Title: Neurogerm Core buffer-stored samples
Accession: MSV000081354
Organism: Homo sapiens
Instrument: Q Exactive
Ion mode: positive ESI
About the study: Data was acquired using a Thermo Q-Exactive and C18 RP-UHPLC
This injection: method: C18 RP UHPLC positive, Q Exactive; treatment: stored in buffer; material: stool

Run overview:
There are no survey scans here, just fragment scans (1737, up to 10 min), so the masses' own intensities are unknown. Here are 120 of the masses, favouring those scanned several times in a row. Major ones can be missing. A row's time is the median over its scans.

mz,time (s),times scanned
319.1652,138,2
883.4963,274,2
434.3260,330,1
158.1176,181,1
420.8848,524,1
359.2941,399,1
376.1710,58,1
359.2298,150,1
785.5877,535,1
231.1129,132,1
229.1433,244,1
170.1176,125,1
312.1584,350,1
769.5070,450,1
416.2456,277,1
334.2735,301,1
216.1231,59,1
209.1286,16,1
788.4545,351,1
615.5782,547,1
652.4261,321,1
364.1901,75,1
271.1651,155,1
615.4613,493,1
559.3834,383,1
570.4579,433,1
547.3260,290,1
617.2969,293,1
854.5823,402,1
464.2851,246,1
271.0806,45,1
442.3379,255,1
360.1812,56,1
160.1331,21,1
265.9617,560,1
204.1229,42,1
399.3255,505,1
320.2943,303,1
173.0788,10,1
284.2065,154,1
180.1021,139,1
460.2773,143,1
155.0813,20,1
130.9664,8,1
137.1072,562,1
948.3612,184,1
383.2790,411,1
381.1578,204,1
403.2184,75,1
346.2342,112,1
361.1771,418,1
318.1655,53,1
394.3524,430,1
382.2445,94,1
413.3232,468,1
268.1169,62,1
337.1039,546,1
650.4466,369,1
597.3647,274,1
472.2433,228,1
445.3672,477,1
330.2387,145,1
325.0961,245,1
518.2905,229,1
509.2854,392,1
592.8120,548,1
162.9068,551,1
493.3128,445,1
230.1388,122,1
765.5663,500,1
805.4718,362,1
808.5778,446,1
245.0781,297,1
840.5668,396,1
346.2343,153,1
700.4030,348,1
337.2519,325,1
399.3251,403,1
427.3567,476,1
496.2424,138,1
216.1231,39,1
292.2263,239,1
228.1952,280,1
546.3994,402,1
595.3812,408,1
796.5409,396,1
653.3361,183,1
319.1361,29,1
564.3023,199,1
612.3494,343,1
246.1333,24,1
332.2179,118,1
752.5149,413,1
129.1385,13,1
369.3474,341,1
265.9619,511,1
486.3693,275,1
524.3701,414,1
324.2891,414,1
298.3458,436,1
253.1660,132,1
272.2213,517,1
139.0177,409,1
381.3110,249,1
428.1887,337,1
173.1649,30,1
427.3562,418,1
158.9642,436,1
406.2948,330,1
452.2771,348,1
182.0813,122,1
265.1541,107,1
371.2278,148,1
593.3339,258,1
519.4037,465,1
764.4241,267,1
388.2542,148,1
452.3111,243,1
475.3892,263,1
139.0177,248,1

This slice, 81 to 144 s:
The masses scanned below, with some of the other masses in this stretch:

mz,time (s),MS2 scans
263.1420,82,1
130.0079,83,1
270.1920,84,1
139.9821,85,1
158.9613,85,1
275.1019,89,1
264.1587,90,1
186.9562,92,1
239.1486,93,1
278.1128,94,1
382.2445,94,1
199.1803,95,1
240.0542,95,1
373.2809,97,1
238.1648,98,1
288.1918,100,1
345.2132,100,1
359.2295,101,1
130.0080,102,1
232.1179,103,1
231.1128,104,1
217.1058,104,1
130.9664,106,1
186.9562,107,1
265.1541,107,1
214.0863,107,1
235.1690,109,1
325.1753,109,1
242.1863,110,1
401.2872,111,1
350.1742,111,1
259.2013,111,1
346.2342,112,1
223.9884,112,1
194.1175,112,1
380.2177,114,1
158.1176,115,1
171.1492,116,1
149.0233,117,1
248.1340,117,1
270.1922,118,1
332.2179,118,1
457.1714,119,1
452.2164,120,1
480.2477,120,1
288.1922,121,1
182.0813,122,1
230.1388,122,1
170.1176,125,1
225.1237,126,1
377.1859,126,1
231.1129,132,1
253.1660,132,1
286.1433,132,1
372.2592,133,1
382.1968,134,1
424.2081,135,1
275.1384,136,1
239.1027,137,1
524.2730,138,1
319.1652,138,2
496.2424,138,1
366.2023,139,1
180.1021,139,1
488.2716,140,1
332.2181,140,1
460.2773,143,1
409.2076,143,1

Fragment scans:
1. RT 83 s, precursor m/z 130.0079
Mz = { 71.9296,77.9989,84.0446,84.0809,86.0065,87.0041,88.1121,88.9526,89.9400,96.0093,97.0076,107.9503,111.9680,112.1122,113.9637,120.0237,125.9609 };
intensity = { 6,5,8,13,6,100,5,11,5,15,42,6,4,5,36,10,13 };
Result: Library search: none. No formula scored well.

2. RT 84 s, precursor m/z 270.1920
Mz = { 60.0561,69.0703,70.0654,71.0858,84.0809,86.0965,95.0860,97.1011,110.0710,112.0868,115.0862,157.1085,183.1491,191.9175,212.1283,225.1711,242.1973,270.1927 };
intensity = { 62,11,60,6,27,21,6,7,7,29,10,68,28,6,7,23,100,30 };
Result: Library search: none. Tentative formulas, best first: C12H24N5O2+, score 0.36. Losses from the precursor: CO to 242.1973, CH3NO to 225.1711. Fragments with one fitting formula: 157.1085 C6H13N4O+, 115.0862 C5H11N2O+, 112.0868 C5H10N3+, 70.0654 C4H8N+, 69.0703 C5H9+. Often a marker: 70.0654 (proline immonium); isomers are possible.

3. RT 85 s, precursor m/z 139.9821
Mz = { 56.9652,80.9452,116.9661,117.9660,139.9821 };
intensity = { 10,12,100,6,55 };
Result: Reads as inorganic or metal-containing ion. A better scan would help confirm this. Estimated probability 0.78.

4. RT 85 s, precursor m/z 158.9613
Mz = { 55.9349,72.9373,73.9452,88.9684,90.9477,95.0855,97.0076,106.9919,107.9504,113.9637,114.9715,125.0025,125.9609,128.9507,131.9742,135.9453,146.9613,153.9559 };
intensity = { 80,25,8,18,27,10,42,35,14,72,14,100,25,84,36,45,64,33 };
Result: Reads as salt cluster ion. Estimated probability 0.80.

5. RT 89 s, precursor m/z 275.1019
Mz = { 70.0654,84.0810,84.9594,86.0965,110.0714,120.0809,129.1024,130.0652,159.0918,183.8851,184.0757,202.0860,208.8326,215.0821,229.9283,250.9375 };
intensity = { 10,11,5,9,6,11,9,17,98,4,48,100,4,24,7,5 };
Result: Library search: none. Tentative formulas, best first: C14H15N2O4+, score 0.85. Top candidate: [M+H]+ of C14H14N2O4. Losses from the precursor: C2H4O2 to 215.0821. Fragments with one fitting formula: 159.0918 C10H11N2+, 130.0652 C9H8N+, 120.0809 C8H10N+, 84.0810 C5H10N+, 70.0654 C4H8N+. Often a marker: 159.0918 (tryptophan immonium), 130.0652 (indole methylene); isomers are possible.

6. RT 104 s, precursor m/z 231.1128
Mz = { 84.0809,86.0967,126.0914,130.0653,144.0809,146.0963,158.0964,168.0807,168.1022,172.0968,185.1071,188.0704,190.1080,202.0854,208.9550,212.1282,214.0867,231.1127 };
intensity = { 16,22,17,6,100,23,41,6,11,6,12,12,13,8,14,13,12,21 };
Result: [M+H]+ of C13H14N2O2; a weak lead is Tetrahydroharman-3-carboxylic acid, CC1NC(C(=O)O)Cc2c1[nH]c1ccccc21 or something close to it. Estimated probability 0.66.
Structure candidates for C13H14N2O2 [M+H]+, most likely first: Tetrahydroharman-3-carboxylic acid, CC1NC(C(=O)O)Cc2c1[nH]c1ccccc21 0.45 | CC1c2c([nH]c3ccccc23)CNC1C(=O)O 0.04 | not listed 0.51

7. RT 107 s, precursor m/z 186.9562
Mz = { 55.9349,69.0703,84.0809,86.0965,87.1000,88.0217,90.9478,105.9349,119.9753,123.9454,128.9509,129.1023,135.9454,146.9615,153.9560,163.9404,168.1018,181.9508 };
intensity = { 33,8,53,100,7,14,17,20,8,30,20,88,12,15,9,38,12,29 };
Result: Reads as inorganic or metal-containing ion. Estimated probability 0.80.

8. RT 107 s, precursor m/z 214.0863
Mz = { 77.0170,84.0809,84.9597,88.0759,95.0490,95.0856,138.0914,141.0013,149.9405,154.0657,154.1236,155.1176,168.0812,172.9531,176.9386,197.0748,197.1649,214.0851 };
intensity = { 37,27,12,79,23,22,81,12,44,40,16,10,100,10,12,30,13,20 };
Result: Elutes with scan 6, and together they fit one molecule, C13H14N2O2, as [M+H]+ there and [M+H-NH3]+ here. That would make the ion C13H12NO2+.

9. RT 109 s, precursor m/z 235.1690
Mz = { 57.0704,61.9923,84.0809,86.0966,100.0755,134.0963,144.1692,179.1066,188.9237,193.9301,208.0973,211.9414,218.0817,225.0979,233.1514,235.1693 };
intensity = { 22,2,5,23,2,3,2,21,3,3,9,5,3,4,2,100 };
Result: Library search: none. No formula scored well. Losses from the precursor: C4H8 to 179.1066. Fragments with one fitting formula: 86.0966 C5H12N+, 84.0809 C5H10N+, 57.0704 C4H9+. Often a marker: 86.0966 (leucine or isoleucine immonium), 84.0809 (lysine or pipecolate immonium); isomers are possible.

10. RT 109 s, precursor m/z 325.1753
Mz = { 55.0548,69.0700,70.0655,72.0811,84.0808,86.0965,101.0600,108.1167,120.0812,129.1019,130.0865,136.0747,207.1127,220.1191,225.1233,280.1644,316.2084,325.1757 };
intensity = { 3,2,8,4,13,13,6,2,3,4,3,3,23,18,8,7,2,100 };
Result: Tentative composition C16H25N2O5+. This ion alone may not settle the call. Estimated probability 0.85.

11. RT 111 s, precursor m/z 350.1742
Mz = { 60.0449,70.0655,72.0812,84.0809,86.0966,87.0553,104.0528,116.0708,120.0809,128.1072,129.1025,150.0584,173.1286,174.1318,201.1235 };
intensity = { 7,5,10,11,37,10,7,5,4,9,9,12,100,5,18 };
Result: Ion C14H28N3O5S+, likely [M+H]+ of C14H27N3O5S; structure open. Estimated probability 1.00.

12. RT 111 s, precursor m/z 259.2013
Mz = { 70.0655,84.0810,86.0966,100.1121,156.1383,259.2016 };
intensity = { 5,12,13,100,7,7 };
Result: Ion C13H27N2O3+, likely [M+H]+ of C13H26N2O3; structure open. Estimated probability 0.88. Class: Carboxylic acids and derivatives.

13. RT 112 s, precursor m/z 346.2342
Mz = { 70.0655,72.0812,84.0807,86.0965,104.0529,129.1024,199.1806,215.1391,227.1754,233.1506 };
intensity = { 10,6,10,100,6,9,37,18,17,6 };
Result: [M+H]+ of C16H31N3O5; a weak lead is Leu-Leu-Thr, CC(C)CC(N)C(=O)NC(CC(C)C)C(=O)NC(C(=O)O)C(C)O or something close to it. Estimated probability 0.50.

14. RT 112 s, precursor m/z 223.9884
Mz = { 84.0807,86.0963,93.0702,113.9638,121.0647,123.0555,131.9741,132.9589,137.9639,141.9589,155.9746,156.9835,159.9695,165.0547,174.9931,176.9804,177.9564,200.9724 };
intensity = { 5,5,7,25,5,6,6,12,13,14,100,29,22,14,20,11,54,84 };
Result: Reads as inorganic or metal-containing ion. Estimated probability 0.80.

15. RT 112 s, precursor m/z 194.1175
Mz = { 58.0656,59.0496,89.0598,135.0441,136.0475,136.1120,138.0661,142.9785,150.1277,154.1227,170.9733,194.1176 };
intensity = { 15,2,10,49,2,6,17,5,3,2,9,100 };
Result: Tentative composition C11H16NO2+. Estimated probability 0.66.
Structure candidates for C11H16NO2 [M]+, most likely first: (3-carboxyphenyl)methyl-trimethylazanium, C[N+](C)(C)Cc1cccc(C(=O)O)c1 0.41 | (4-carboxyphenyl)methyl-trimethylazanium, C[N+](C)(C)Cc1ccc(C(=O)O)cc1 0.05 | not listed 0.54

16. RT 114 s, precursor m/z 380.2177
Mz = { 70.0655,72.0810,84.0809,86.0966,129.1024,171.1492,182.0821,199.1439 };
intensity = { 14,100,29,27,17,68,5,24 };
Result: Likely Val-Val-Tyr, CC(C)C(N)C(=O)NC(C(=O)NC(Cc1ccc(O)cc1)C(=O)O)C(C)C or a close isomer (C19H29N3O5, [M+H]+). Estimated probability 0.70.

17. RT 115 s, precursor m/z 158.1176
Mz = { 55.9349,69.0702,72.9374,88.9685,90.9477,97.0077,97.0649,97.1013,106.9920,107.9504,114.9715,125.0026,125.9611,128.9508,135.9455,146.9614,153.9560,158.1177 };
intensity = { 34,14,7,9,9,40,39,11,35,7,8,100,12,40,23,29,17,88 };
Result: Composition C8H16NO2+; not identified further. A better scan would help confirm this. Some main peaks are unassigned, so the spectrum may be mixed.

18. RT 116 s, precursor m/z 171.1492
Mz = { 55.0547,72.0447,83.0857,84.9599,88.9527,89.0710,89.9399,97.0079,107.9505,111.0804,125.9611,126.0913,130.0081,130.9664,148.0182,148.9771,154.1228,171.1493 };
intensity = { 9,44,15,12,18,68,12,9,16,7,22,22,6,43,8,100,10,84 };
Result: Tentative composition C9H19N2O+. Possibly formed in the source.

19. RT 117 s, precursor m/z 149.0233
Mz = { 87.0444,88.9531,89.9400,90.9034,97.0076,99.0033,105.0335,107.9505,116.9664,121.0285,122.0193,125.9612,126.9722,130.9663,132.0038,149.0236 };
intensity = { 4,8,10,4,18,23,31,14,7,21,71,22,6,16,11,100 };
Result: Composition C8H5O3+; not identified further. A better scan would help confirm this.

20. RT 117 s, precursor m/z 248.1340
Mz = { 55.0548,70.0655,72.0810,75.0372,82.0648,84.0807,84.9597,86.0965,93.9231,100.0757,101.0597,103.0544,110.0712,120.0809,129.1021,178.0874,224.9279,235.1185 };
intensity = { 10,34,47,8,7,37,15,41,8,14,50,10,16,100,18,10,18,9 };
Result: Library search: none. Tentative formulas, best first: C8H18N5O4+, score 0.11. Fragments with one fitting formula: 110.0712 C5H8N3+. Often a marker: 110.0712 (histidine immonium); isomers are possible.

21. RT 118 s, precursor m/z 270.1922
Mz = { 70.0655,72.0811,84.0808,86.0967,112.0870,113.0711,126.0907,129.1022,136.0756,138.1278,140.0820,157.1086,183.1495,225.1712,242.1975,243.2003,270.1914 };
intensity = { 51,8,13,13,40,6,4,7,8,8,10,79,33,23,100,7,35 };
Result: Assigned ions: 242.1975 C11H24N5O+, 157.1086 C6H13N4O+, 112.0870 C5H10N3+, 70.0655 C4H8N+. [M+H]+ of C12H23N5O2; a weak lead is cyclo(L-Leu-Arg), CC(C)CC1NC(=O)C(CCCNC(=N)N)NC1=O or something close to it. Estimated probability 0.51.

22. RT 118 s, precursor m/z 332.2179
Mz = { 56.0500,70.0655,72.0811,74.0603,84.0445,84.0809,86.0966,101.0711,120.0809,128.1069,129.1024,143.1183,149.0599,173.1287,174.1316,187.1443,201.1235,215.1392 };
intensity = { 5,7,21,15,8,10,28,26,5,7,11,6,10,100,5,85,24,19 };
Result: Assigned product ions: 187.1443 C9H19N2O2+, 173.1287 C8H17N2O2+, 86.0966 C5H12N+. Ion C15H30N3O5+, likely [M+H]+ of C15H29N3O5; structure open. Estimated probability 0.98.
Structure candidates for C15H29N3O5 [M+H]+, most likely first: Thr-Val-Leu, CC(C)CC(NC(=O)C(NC(=O)C(N)C(C)O)C(C)C)C(=O)O 0.20 | Thr-Val-Ile, CCC(C)C(NC(=O)C(NC(=O)C(N)C(C)O)C(C)C)C(=O)O 0.14 | not listed 0.66

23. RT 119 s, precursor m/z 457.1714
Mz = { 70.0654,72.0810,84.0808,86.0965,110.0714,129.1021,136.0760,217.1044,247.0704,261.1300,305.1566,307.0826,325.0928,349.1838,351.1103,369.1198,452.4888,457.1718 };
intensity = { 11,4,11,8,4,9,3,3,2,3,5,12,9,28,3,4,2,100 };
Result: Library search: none. No formula scored well. Fragments with one fitting formula: 136.0760 C8H10NO+, 86.0965 C5H12N+, 84.0808 C5H10N+, 72.0810 C4H10N+, 70.0654 C4H8N+. Often a marker: 86.0965 (leucine or isoleucine immonium), 84.0808 (lysine or pipecolate immonium), 70.0654 (proline immonium); isomers are possible.

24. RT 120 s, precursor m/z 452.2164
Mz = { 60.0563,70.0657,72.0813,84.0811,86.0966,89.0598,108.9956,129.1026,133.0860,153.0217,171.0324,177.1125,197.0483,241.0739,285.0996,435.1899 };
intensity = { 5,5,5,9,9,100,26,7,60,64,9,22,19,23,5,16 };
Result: Assigned ions: 153.0217 C4H9O4S+, 133.0860 C6H13O3+, 108.9956 C2H5O3S+, 89.0598 C4H9O2+. [M+NH4]+ of C16H34O11S; best candidate, uncertain: O=S(=O)(O)CCOCCOCCOCCOCCOCCOCCOCCO. Estimated probability 0.53.
Structure candidates for C16H34O11S [M+NH4]+, most likely first: O=S(=O)(O)CCOCCOCCOCCOCCOCCOCCOCCO 0.53 | not listed 0.47

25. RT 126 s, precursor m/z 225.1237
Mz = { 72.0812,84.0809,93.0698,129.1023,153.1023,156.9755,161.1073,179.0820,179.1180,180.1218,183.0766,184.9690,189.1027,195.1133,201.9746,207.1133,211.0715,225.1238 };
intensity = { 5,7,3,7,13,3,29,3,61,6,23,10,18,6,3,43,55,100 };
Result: Ion C11H17N2O3+, likely [M+H]+ of C11H16N2O3; structure open. Estimated probability 0.78.

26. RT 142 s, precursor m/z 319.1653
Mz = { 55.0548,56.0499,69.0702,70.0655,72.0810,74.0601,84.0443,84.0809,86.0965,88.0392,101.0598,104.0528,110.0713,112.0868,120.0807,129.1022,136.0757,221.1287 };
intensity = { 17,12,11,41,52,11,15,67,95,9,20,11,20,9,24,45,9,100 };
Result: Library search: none. Tentative formulas, best first: C17H23N2O4+, score 0.59. Fragments with one fitting formula: 129.1022 C6H13N2O+, 86.0965 C5H12N+, 84.0809 C5H10N+, 72.0810 C4H10N+, 70.0655 C4H8N+. Often a marker: 86.0965 (leucine or isoleucine immonium), 84.0809 (lysine or pipecolate immonium), 70.0655 (proline immonium); isomers are possible.

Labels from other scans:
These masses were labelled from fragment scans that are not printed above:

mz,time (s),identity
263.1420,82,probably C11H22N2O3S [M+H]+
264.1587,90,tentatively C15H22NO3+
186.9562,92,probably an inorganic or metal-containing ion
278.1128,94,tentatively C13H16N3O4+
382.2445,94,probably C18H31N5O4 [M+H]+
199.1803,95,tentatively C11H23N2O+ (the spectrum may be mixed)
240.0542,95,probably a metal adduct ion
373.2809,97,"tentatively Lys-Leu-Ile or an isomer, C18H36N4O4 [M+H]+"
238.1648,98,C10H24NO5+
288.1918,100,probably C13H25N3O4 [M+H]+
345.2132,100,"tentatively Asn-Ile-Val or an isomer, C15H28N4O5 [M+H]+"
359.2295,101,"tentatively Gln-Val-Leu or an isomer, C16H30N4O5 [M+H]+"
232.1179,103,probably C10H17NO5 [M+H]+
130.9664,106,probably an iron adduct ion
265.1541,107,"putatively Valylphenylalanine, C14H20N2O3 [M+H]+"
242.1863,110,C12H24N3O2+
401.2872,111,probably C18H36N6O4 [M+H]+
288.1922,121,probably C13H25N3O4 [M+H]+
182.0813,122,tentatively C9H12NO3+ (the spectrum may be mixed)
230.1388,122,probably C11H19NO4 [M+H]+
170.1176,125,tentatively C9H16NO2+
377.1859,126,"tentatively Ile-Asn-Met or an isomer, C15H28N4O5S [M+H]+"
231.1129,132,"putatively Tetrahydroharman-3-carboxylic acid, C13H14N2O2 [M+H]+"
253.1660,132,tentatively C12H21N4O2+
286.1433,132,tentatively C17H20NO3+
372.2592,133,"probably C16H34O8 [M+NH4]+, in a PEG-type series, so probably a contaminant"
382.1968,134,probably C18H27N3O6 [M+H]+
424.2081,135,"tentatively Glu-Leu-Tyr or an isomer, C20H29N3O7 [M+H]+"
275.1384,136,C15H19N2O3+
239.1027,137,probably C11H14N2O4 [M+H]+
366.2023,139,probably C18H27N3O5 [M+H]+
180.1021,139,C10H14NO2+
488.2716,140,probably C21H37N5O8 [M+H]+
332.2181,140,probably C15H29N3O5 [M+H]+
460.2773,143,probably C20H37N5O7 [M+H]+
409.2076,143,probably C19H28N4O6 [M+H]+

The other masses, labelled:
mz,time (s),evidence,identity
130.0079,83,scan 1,unknown
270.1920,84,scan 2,unknown
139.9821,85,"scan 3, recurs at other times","probably an inorganic or metal-containing ion (perhaps background, or a peak's tail)"
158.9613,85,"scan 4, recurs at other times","probably a salt cluster ion (perhaps background, or a peak's tail)"
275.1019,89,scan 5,unknown
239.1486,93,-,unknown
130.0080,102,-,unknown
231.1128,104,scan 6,"tentatively Tetrahydroharman-3-carboxylic acid or an isomer, C13H14N2O2 [M+H]+"
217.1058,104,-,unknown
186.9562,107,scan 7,probably an inorganic or metal-containing ion
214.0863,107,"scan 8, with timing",probably [M+H-NH3]+ of the molecule that gives 231.1128 (tentatively Tetrahydroharman-3-carboxylic acid or an isomer)
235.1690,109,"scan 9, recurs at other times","unknown (perhaps background, or a peak's tail)"
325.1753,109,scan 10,tentatively C16H25N2O5+
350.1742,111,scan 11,probably C14H27N3O5S [M+H]+
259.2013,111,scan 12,probably C13H26N2O3 [M+H]+
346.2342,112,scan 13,"tentatively Leu-Leu-Thr or an isomer, C16H31N3O5 [M+H]+"
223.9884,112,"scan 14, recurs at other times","probably an inorganic or metal-containing ion (perhaps background, or a peak's tail)"
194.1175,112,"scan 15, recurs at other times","tentatively C11H16NO2+ (perhaps background, or a peak's tail)"
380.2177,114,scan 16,"likely Val-Val-Tyr or an isomer, C19H29N3O5 [M+H]+"
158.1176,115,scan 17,probably C8H16NO2+ (the spectrum may be mixed)
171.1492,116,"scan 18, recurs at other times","tentatively C9H19N2O+ (perhaps background, or a peak's tail)"
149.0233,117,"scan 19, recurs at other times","probably C8H5O3+ (perhaps background, or a peak's tail)"
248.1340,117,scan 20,unknown
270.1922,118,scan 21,"tentatively cyclo(L-Leu-Arg) or an isomer, C12H23N5O2 [M+H]+"
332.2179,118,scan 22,probably C15H29N3O5 [M+H]+
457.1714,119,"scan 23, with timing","probably [M+Na]+ of the molecule that gives 452.2164 (tentatively O=S(=O)(O)CCOCCOCCOCCOCCOCCOCCOCCO), usually a lab contaminant"
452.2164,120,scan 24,"tentatively O=S(=O)(O)CCOCCOCCOCCOCCOCCOCCOCCO, C16H34O11S [M+NH4]+, usually a lab contaminant"
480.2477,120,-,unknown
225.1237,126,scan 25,probably C11H16N2O3 [M+H]+
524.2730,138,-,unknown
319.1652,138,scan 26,unknown
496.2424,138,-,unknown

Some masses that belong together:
- At 104 s, 2 masses probably come from one molecule, tentatively Tetrahydroharman-3-carboxylic acid or an isomer (C13H14N2O2): 231.1128 [M+H]+ and 214.0863 [M+H-NH3]+.
- At 120 s, 2 masses probably come from one molecule, tentatively O=S(=O)(O)CCOCCOCCOCCOCCOCCOCCOCCO (C16H34O11S), usually a lab contaminant: 452.2164 [M+NH4]+ and 457.1714 [M+Na]+.